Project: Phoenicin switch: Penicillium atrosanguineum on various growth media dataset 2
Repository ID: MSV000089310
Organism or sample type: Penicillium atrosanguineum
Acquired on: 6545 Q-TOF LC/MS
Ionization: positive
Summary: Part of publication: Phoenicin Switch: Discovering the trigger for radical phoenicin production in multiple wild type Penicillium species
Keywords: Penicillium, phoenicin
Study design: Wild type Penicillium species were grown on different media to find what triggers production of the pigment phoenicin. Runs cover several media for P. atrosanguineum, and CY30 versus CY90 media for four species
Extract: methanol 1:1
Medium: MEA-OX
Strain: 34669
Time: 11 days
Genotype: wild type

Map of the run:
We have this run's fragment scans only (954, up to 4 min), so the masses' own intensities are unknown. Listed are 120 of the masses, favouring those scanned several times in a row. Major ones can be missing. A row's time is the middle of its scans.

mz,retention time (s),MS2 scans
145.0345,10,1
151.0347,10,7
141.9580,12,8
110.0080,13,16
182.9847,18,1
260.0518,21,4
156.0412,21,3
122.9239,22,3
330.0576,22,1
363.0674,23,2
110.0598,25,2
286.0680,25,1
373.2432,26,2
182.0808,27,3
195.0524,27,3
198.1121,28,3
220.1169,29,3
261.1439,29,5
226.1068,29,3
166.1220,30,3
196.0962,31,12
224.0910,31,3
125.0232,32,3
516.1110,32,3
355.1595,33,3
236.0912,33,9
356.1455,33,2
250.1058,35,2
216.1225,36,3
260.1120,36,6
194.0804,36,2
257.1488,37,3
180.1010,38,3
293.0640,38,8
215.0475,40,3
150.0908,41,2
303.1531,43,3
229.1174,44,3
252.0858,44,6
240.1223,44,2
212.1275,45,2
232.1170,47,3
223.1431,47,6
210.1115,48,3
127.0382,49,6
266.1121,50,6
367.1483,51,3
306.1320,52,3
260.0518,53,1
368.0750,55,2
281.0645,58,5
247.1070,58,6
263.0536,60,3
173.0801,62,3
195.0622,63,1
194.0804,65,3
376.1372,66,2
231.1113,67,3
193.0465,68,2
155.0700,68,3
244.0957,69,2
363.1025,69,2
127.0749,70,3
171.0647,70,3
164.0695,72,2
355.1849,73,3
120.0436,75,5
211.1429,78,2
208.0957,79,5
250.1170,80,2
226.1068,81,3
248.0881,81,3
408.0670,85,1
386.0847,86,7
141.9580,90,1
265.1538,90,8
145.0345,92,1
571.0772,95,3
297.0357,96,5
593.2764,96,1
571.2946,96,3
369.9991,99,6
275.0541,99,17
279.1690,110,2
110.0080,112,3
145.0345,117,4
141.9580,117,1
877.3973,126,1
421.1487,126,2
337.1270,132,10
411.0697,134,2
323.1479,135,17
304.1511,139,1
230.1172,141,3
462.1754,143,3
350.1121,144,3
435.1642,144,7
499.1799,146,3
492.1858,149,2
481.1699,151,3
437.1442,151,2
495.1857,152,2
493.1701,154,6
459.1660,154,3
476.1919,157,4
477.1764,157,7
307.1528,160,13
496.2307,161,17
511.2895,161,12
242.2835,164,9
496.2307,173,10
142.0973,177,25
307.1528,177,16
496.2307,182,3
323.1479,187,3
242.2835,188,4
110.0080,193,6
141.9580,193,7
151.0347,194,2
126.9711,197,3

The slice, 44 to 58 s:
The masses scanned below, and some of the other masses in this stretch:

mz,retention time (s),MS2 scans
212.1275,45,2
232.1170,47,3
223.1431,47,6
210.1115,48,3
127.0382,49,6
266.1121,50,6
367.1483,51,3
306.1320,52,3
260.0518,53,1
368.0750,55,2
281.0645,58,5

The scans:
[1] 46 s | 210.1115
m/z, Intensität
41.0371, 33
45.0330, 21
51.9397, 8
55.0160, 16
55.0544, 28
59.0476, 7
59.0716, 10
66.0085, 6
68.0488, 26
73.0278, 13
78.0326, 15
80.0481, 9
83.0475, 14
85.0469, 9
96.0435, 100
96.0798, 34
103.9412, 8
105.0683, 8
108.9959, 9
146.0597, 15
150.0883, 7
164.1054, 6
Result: C11H16NO3+; most likely C11H15NO3 as [M+H]+. No structure assigned. (p = 0.84).
Peak formulas, by exact mass:
- 164.1054 C10H14NO+
- 146.0597 C9H8NO+
- 105.0683 C8H9+
- 96.0798 C6H10N+
- 96.0435 C5H6NO+
- 83.0475 C5H7O+
- 80.0481 C5H6N+
- 78.0326 C5H4N+
- 73.0278 C3H5O2+
- 68.0488 C4H6N+
- 59.0476 C3H7O+
- 55.0544 C4H7+
- 55.0160 C3H3O+
- 45.0330 C2H5O+
- 41.0371 C3H5+

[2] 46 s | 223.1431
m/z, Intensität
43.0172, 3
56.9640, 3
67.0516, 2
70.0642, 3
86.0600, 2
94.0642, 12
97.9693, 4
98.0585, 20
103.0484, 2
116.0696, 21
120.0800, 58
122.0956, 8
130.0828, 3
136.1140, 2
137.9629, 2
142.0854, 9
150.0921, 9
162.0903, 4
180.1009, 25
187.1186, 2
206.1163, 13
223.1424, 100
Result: The ion is C12H19N2O2+. (p = 0.99).
Peak formulas, by exact mass:
- 223.1424 precursor
- 206.1163 C12H16NO2+
- 180.1009 C10H14NO2+
- 162.0903 C10H12NO+
- 150.0921 C9H12NO+
- 142.0854 C7H12NO2+
- 122.0956 C8H12N+
- 120.0800 C8H10N+
- 116.0696 C5H10NO2+
- 98.0585 C5H8NO+
- 94.0642 C6H8N+
- 70.0642 C4H8N+
- 43.0172 C2H3O+

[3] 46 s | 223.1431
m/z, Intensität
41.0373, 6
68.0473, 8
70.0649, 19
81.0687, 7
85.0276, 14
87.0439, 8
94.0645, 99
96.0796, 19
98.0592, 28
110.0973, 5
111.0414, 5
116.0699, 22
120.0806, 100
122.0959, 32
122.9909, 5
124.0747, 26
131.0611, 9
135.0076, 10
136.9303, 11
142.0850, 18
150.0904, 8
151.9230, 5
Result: The ion is C12H19N2O2+. (p = 0.96).
Peak formulas, by exact mass:
- 150.0904 C9H12NO+
- 142.0850 C7H12NO2+
- 124.0747 C7H10NO+
- 122.0959 C8H12N+
- 120.0806 C8H10N+
- 116.0699 C5H10NO2+
- 110.0973 C7H12N+
- 98.0592 C5H8NO+
- 96.0796 C6H10N+
- 94.0645 C6H8N+
- 87.0439 C4H7O2+
- 85.0276 C4H5O2+
- 81.0687 C6H9+
- 70.0649 C4H8N+
- 41.0373 C3H5+

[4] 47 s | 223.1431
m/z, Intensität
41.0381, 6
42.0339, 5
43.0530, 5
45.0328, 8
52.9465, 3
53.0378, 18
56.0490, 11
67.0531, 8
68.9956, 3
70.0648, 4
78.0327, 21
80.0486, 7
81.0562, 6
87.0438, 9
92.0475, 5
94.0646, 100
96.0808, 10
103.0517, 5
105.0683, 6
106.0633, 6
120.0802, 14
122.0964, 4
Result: The ion is C12H19N2O2+. (p = 0.99).
Peak formulas, by exact mass:
- 122.0964 C8H12N+
- 120.0802 C8H10N+
- 106.0633 C7H8N+
- 105.0683 C8H9+
- 103.0517 C3H7N2O2+
- 96.0808 C6H10N+
- 94.0646 C6H8N+
- 92.0475 C6H6N+
- 87.0438 C4H7O2+
- 80.0486 C5H6N+
- 78.0327 C5H4N+
- 67.0531 C5H7+
- 56.0490 C3H6N+
- 53.0378 C4H5+
- 45.0328 C2H5O+
- 43.0530 C3H7+
- 42.0339 C2H4N+
- 41.0381 C3H5+

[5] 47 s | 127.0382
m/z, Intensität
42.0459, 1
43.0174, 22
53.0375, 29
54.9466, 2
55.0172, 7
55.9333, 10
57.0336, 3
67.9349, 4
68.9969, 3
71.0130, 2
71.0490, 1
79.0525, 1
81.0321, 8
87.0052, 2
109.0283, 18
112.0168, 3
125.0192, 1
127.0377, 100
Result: The ion is C6H7O3+. (p = 1.00). Likely class: Pyrans.
Peak formulas, by exact mass:
- 127.0377 precursor
- 109.0283 C6H5O2+
- 81.0321 C5H5O+
- 71.0490 C4H7O+
- 71.0130 C3H3O2+
- 68.9969 C3HO2+
- 57.0336 C3H5O+
- 55.0172 C3H3O+
- 53.0375 C4H5+
- 43.0174 C2H3O+

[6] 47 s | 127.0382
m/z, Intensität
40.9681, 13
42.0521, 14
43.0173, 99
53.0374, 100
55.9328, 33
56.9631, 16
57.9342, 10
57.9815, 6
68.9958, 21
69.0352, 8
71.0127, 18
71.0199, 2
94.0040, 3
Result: The ion is C6H7O3+. (p = 0.99). Likely class: Pyrans.
Peak formulas, by exact mass:
- 71.0127 C3H3O2+
- 69.0352 C4H5O+
- 68.9958 C3HO2+
- 53.0374 C4H5+
- 43.0173 C2H3O+

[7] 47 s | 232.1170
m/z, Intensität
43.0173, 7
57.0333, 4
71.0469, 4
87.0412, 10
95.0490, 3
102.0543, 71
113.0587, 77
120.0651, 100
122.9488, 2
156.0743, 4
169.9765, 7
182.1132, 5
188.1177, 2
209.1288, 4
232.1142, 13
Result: C10H18NO5+; most likely C10H17NO5 as [M+H]+. No structure assigned. (p = 0.93).
Peak formulas, by exact mass:
- 120.0651 C4H10NO3+
- 113.0587 C6H9O2+
- 102.0543 C4H8NO2+
- 43.0173 C2H3O+
Structure candidates for C10H17NO5 [M+H]+, most likely first:
- CC(=CC(=O)N(O)CCCC(=O)O)CCO (in silico): 21%
- not listed: 79%

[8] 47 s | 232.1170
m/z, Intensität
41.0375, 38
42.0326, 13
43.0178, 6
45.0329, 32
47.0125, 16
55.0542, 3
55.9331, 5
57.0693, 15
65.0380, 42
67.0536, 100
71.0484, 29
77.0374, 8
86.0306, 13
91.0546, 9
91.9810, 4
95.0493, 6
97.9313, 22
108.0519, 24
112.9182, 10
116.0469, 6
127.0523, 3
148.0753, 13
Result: C10H18NO5+; most likely C10H17NO5 as [M+H]+. No structure assigned. This scan alone may not settle the call. (p = 0.90).
Peak formulas, by exact mass:
- 148.0753 C9H10NO+
- 95.0493 C6H7O+
- 91.0546 C7H7+
- 77.0374 C6H5+
- 71.0484 C4H7O+
- 67.0536 C5H7+
- 65.0380 C5H5+
- 57.0693 C4H9+
- 47.0125 CH3O2+
- 45.0329 C2H5O+
- 43.0178 C2H3O+
- 42.0326 C2H4N+
- 41.0375 C3H5+
Structure candidates for C10H17NO5 [M+H]+, most likely first:
- CC(=CC(=O)N(O)CCCC(=O)O)CCO (in silico): 14%
- not listed: 86%

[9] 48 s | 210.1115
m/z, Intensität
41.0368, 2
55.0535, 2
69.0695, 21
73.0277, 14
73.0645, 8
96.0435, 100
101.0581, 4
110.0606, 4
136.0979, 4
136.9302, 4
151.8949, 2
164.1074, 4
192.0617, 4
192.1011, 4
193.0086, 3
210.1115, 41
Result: Best ion formula, uncertain: C11H16NO3+. (p = 0.58).
Peak formulas, by exact mass:
- 210.1115 precursor
- 192.1011 C11H14NO2+
- 164.1074 C10H14NO+
- 101.0581 C5H9O2+
- 96.0435 C5H6NO+
- 73.0645 C4H9O+
- 73.0277 C3H5O2+
- 69.0695 C5H9+
Structure candidates for C11H15NO3 [M+H]+, most likely first:
- 6-(4-oxo-1-pyridinyl)hexanoic acid, O=C(O)CCCCCn1ccc(=O)cc1: 11%
- 6-pyridin-3-yloxyhexanoic acid, O=C(O)CCCCCOc1cccnc1: 5%
- not listed: 84%

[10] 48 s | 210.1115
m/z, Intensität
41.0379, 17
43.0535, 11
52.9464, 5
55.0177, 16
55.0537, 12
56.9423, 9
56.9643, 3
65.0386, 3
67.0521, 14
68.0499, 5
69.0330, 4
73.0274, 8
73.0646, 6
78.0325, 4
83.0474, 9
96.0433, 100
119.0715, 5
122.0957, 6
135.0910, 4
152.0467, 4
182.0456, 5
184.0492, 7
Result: Best ion formula, uncertain: C11H16NO3+. (p = 0.59).
Peak formulas, by exact mass:
- 122.0957 C8H12N+
- 119.0715 C5H11O3+
- 96.0433 C5H6NO+
- 83.0474 C5H7O+
- 78.0325 C5H4N+
- 73.0646 C4H9O+
- 73.0274 C3H5O2+
- 69.0330 C4H5O+
- 68.0499 C4H6N+
- 67.0521 C5H7+
- 55.0537 C4H7+
- 55.0177 C3H3O+
- 43.0535 C3H7+
- 41.0379 C3H5+
Structure candidates for C11H15NO3 [M+H]+, most likely first:
- 6-(4-oxo-1-pyridinyl)hexanoic acid, O=C(O)CCCCCn1ccc(=O)cc1: 6%
- 6-pyridin-3-yloxyhexanoic acid, O=C(O)CCCCCOc1cccnc1: 6%
- 6-pyridin-4-yloxyhexanoic acid, O=C(O)CCCCCOc1ccncc1: 3%
- not listed: 85%

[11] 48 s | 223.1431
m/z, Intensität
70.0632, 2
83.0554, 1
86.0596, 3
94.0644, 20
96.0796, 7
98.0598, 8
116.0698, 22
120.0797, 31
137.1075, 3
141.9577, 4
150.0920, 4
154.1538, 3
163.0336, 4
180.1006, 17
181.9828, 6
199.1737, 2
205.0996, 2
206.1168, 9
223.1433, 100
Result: The ion is C12H19N2O2+. (p = 0.99).
Peak formulas, by exact mass:
- 223.1433 precursor
- 206.1168 C12H16NO2+
- 180.1006 C10H14NO2+
- 150.0920 C9H12NO+
- 137.1075 C8H13N2+
- 120.0797 C8H10N+
- 116.0698 C5H10NO2+
- 98.0598 C5H8NO+
- 96.0796 C6H10N+
- 94.0644 C6H8N+
- 86.0596 C4H8NO+
- 70.0632 C4H8N+

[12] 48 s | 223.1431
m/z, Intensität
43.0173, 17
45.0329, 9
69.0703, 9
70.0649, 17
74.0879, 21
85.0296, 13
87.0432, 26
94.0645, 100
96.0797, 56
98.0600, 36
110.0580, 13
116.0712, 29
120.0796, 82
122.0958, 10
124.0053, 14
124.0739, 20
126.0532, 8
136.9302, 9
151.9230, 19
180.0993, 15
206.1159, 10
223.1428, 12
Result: The ion is C12H19N2O2+. (p = 0.96).
Peak formulas, by exact mass:
- 223.1428 precursor
- 206.1159 C12H16NO2+
- 180.0993 C10H14NO2+
- 126.0532 C6H8NO2+
- 124.0739 C7H10NO+
- 122.0958 C8H12N+
- 120.0796 C8H10N+
- 116.0712 C5H10NO2+
- 110.0580 C6H8NO+
- 98.0600 C5H8NO+
- 96.0797 C6H10N+
- 94.0645 C6H8N+
- 87.0432 C4H7O2+
- 85.0296 C4H5O2+
- 70.0649 C4H8N+
- 69.0703 C5H9+
- 45.0329 C2H5O+
- 43.0173 C2H3O+

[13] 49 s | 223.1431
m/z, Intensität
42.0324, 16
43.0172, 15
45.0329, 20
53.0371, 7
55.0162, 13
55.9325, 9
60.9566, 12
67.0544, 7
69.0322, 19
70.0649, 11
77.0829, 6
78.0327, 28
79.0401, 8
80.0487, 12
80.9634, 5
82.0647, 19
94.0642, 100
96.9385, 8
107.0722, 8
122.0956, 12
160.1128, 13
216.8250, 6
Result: Best ion formula, uncertain: C12H19N2O2+. (p = 0.60).
Peak formulas, by exact mass:
- 160.1128 C11H14N+
- 122.0956 C8H12N+
- 94.0642 C6H8N+
- 82.0647 C5H8N+
- 80.0487 C5H6N+
- 78.0327 C5H4N+
- 70.0649 C4H8N+
- 69.0322 C4H5O+
- 67.0544 C5H7+
- 55.0162 C3H3O+
- 53.0371 C4H5+
- 45.0329 C2H5O+
- 43.0172 C2H3O+
- 42.0324 C2H4N+

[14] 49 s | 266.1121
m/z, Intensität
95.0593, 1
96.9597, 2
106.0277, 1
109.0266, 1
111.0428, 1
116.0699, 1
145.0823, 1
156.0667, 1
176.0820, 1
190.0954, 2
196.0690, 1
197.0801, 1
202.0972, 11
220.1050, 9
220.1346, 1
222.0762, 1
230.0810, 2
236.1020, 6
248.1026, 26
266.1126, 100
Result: C12H16N3O4+; most likely C12H15N3O4 as [M+H]+. No structure assigned. (p = 0.76).
Peak formulas, by exact mass:
- 266.1126 precursor
- 248.1026 C12H14N3O3+
- 236.1020 C11H14N3O3+
- 222.0762 C11H12NO4+
- 220.1050 C11H14N3O2+
- 202.0972 C11H12N3O+
- 190.0954 C10H12N3O+
- 156.0667 C7H10NO3+
- 116.0699 C5H10NO2+
- 111.0428 C6H7O2+
- 95.0593 C5H7N2+

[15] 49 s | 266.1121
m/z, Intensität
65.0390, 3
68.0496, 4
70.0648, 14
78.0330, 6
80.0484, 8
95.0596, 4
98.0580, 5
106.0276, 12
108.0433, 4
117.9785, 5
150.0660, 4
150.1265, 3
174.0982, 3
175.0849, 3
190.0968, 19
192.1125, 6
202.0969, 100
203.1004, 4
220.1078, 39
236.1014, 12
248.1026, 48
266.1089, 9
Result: C12H16N3O4+; most likely C12H15N3O4 as [M+H]+. No structure assigned. (p = 0.75).
Peak formulas, by exact mass:
- 248.1026 C12H14N3O3+
- 236.1014 C11H14N3O3+
- 220.1078 C11H14N3O2+
- 202.0969 C11H12N3O+
- 192.1125 C10H14N3O+
- 190.0968 C10H12N3O+
- 150.0660 C7H8N3O+
- 108.0433 C6H6NO+
- 106.0276 C6H4NO+
- 98.0580 C5H8NO+
- 95.0596 C5H7N2+
- 80.0484 C5H6N+
- 78.0330 C5H4N+
- 70.0648 C4H8N+

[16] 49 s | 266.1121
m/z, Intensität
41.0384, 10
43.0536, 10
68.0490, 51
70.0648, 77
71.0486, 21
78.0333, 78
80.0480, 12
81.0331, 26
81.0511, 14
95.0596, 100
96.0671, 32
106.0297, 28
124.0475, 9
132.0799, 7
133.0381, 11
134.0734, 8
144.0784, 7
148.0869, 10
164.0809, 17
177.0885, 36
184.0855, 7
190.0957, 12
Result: C12H16N3O4+; most likely C12H15N3O4 as [M+H]+. No structure assigned. (p = 0.91).
Peak formulas, by exact mass:
- 190.0957 C10H12N3O+
- 184.0855 C11H10N3+
- 164.0809 C8H10N3O+
- 148.0869 C8H10N3+
- 133.0381 C7H5N2O+
- 132.0799 C9H10N+
- 106.0297 C6H4NO+
- 95.0596 C5H7N2+
- 81.0331 C5H5O+
- 80.0480 C5H6N+
- 78.0333 C5H4N+
- 71.0486 C4H7O+
- 70.0648 C4H8N+
- 68.0490 C4H6N+
- 43.0536 C3H7+
- 41.0384 C3H5+
Structure candidates for C12H15N3O4 [M+H]+, most likely first:
- CC#Cc1cn(C2CC(O)C(CO)O2)c(=O)nc1N: 10%
- not listed: 90%

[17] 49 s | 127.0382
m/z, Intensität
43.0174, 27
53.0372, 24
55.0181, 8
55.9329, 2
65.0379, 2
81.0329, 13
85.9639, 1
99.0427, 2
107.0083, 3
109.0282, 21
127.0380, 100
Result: The ion is C6H7O3+. (p = 1.00).
Peak formulas, by exact mass:
- 127.0380 precursor
- 109.0282 C6H5O2+
- 99.0427 C5H7O2+
- 81.0329 C5H5O+
- 65.0379 C5H5+
- 55.0181 C3H3O+
- 53.0372 C4H5+
- 43.0174 C2H3O+

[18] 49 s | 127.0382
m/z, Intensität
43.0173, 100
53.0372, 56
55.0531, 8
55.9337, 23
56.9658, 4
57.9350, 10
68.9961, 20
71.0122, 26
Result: The ion is C6H7O3+. (p = 0.99). Likely class: Pyrans.
Peak formulas, by exact mass:
- 71.0122 C3H3O2+
- 68.9961 C3HO2+
- 55.0531 C4H7+
- 53.0372 C4H5+
- 43.0173 C2H3O+

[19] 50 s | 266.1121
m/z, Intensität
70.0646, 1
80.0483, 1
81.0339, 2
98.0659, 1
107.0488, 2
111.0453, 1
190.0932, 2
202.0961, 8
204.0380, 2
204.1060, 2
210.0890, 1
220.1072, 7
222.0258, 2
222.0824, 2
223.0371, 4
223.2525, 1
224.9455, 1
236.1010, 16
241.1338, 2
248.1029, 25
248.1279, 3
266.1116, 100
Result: C12H16N3O4+; most likely C12H15N3O4 as [M+H]+. No structure assigned. (p = 0.74).
Peak formulas, by exact mass:
- 266.1116 precursor
- 248.1029 C12H14N3O3+
- 236.1010 C11H14N3O3+
- 220.1072 C11H14N3O2+
- 204.0380 C9H6N3O3+
- 202.0961 C11H12N3O+
- 111.0453 C6H7O2+
- 107.0488 C7H7O+
- 81.0339 C5H5O+
- 80.0483 C5H6N+
- 70.0646 C4H8N+

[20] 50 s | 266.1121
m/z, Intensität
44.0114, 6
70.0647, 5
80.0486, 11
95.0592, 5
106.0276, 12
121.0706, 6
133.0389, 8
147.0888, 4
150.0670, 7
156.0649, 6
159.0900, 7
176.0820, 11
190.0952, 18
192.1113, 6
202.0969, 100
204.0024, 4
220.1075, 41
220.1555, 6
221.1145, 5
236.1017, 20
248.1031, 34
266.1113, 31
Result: C12H16N3O4+; most likely C12H15N3O4 as [M+H]+. No structure assigned. (p = 0.95). Likely class: Carboxylic acids and derivatives.
Peak formulas, by exact mass:
- 266.1113 precursor
- 248.1031 C12H14N3O3+
- 236.1017 C11H14N3O3+
- 220.1075 C11H14N3O2+
- 202.0969 C11H12N3O+
- 192.1113 C10H14N3O+
- 190.0952 C10H12N3O+
- 176.0820 C9H10N3O+
- 159.0900 C10H11N2+
- 156.0649 C7H10NO3+
- 133.0389 C7H5N2O+
- 106.0276 C6H4NO+
- 95.0592 C5H7N2+
- 80.0486 C5H6N+
- 70.0647 C4H8N+
- 44.0114 CH2NO+

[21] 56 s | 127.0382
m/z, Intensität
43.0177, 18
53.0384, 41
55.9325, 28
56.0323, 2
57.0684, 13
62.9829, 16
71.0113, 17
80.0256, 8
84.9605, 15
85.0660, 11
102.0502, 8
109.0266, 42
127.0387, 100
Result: The ion is C6H7O3+. (p = 0.97).
Peak formulas, by exact mass:
- 127.0387 precursor
- 109.0266 C6H5O2+
- 71.0113 C3H3O2+
- 53.0384 C4H5+
- 43.0177 C2H3O+

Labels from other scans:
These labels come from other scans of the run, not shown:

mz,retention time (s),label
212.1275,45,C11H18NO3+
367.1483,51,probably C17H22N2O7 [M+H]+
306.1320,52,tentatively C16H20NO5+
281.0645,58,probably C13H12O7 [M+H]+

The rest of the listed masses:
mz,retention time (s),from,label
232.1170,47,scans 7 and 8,probably C10H17NO5 [M+H]+
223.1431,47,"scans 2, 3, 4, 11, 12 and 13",C12H19N2O2+
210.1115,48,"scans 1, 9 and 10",probably C11H15NO3 [M+H]+
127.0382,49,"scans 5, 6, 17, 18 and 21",C6H7O3+
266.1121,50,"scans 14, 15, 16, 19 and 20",probably C12H15N3O4 [M+H]+
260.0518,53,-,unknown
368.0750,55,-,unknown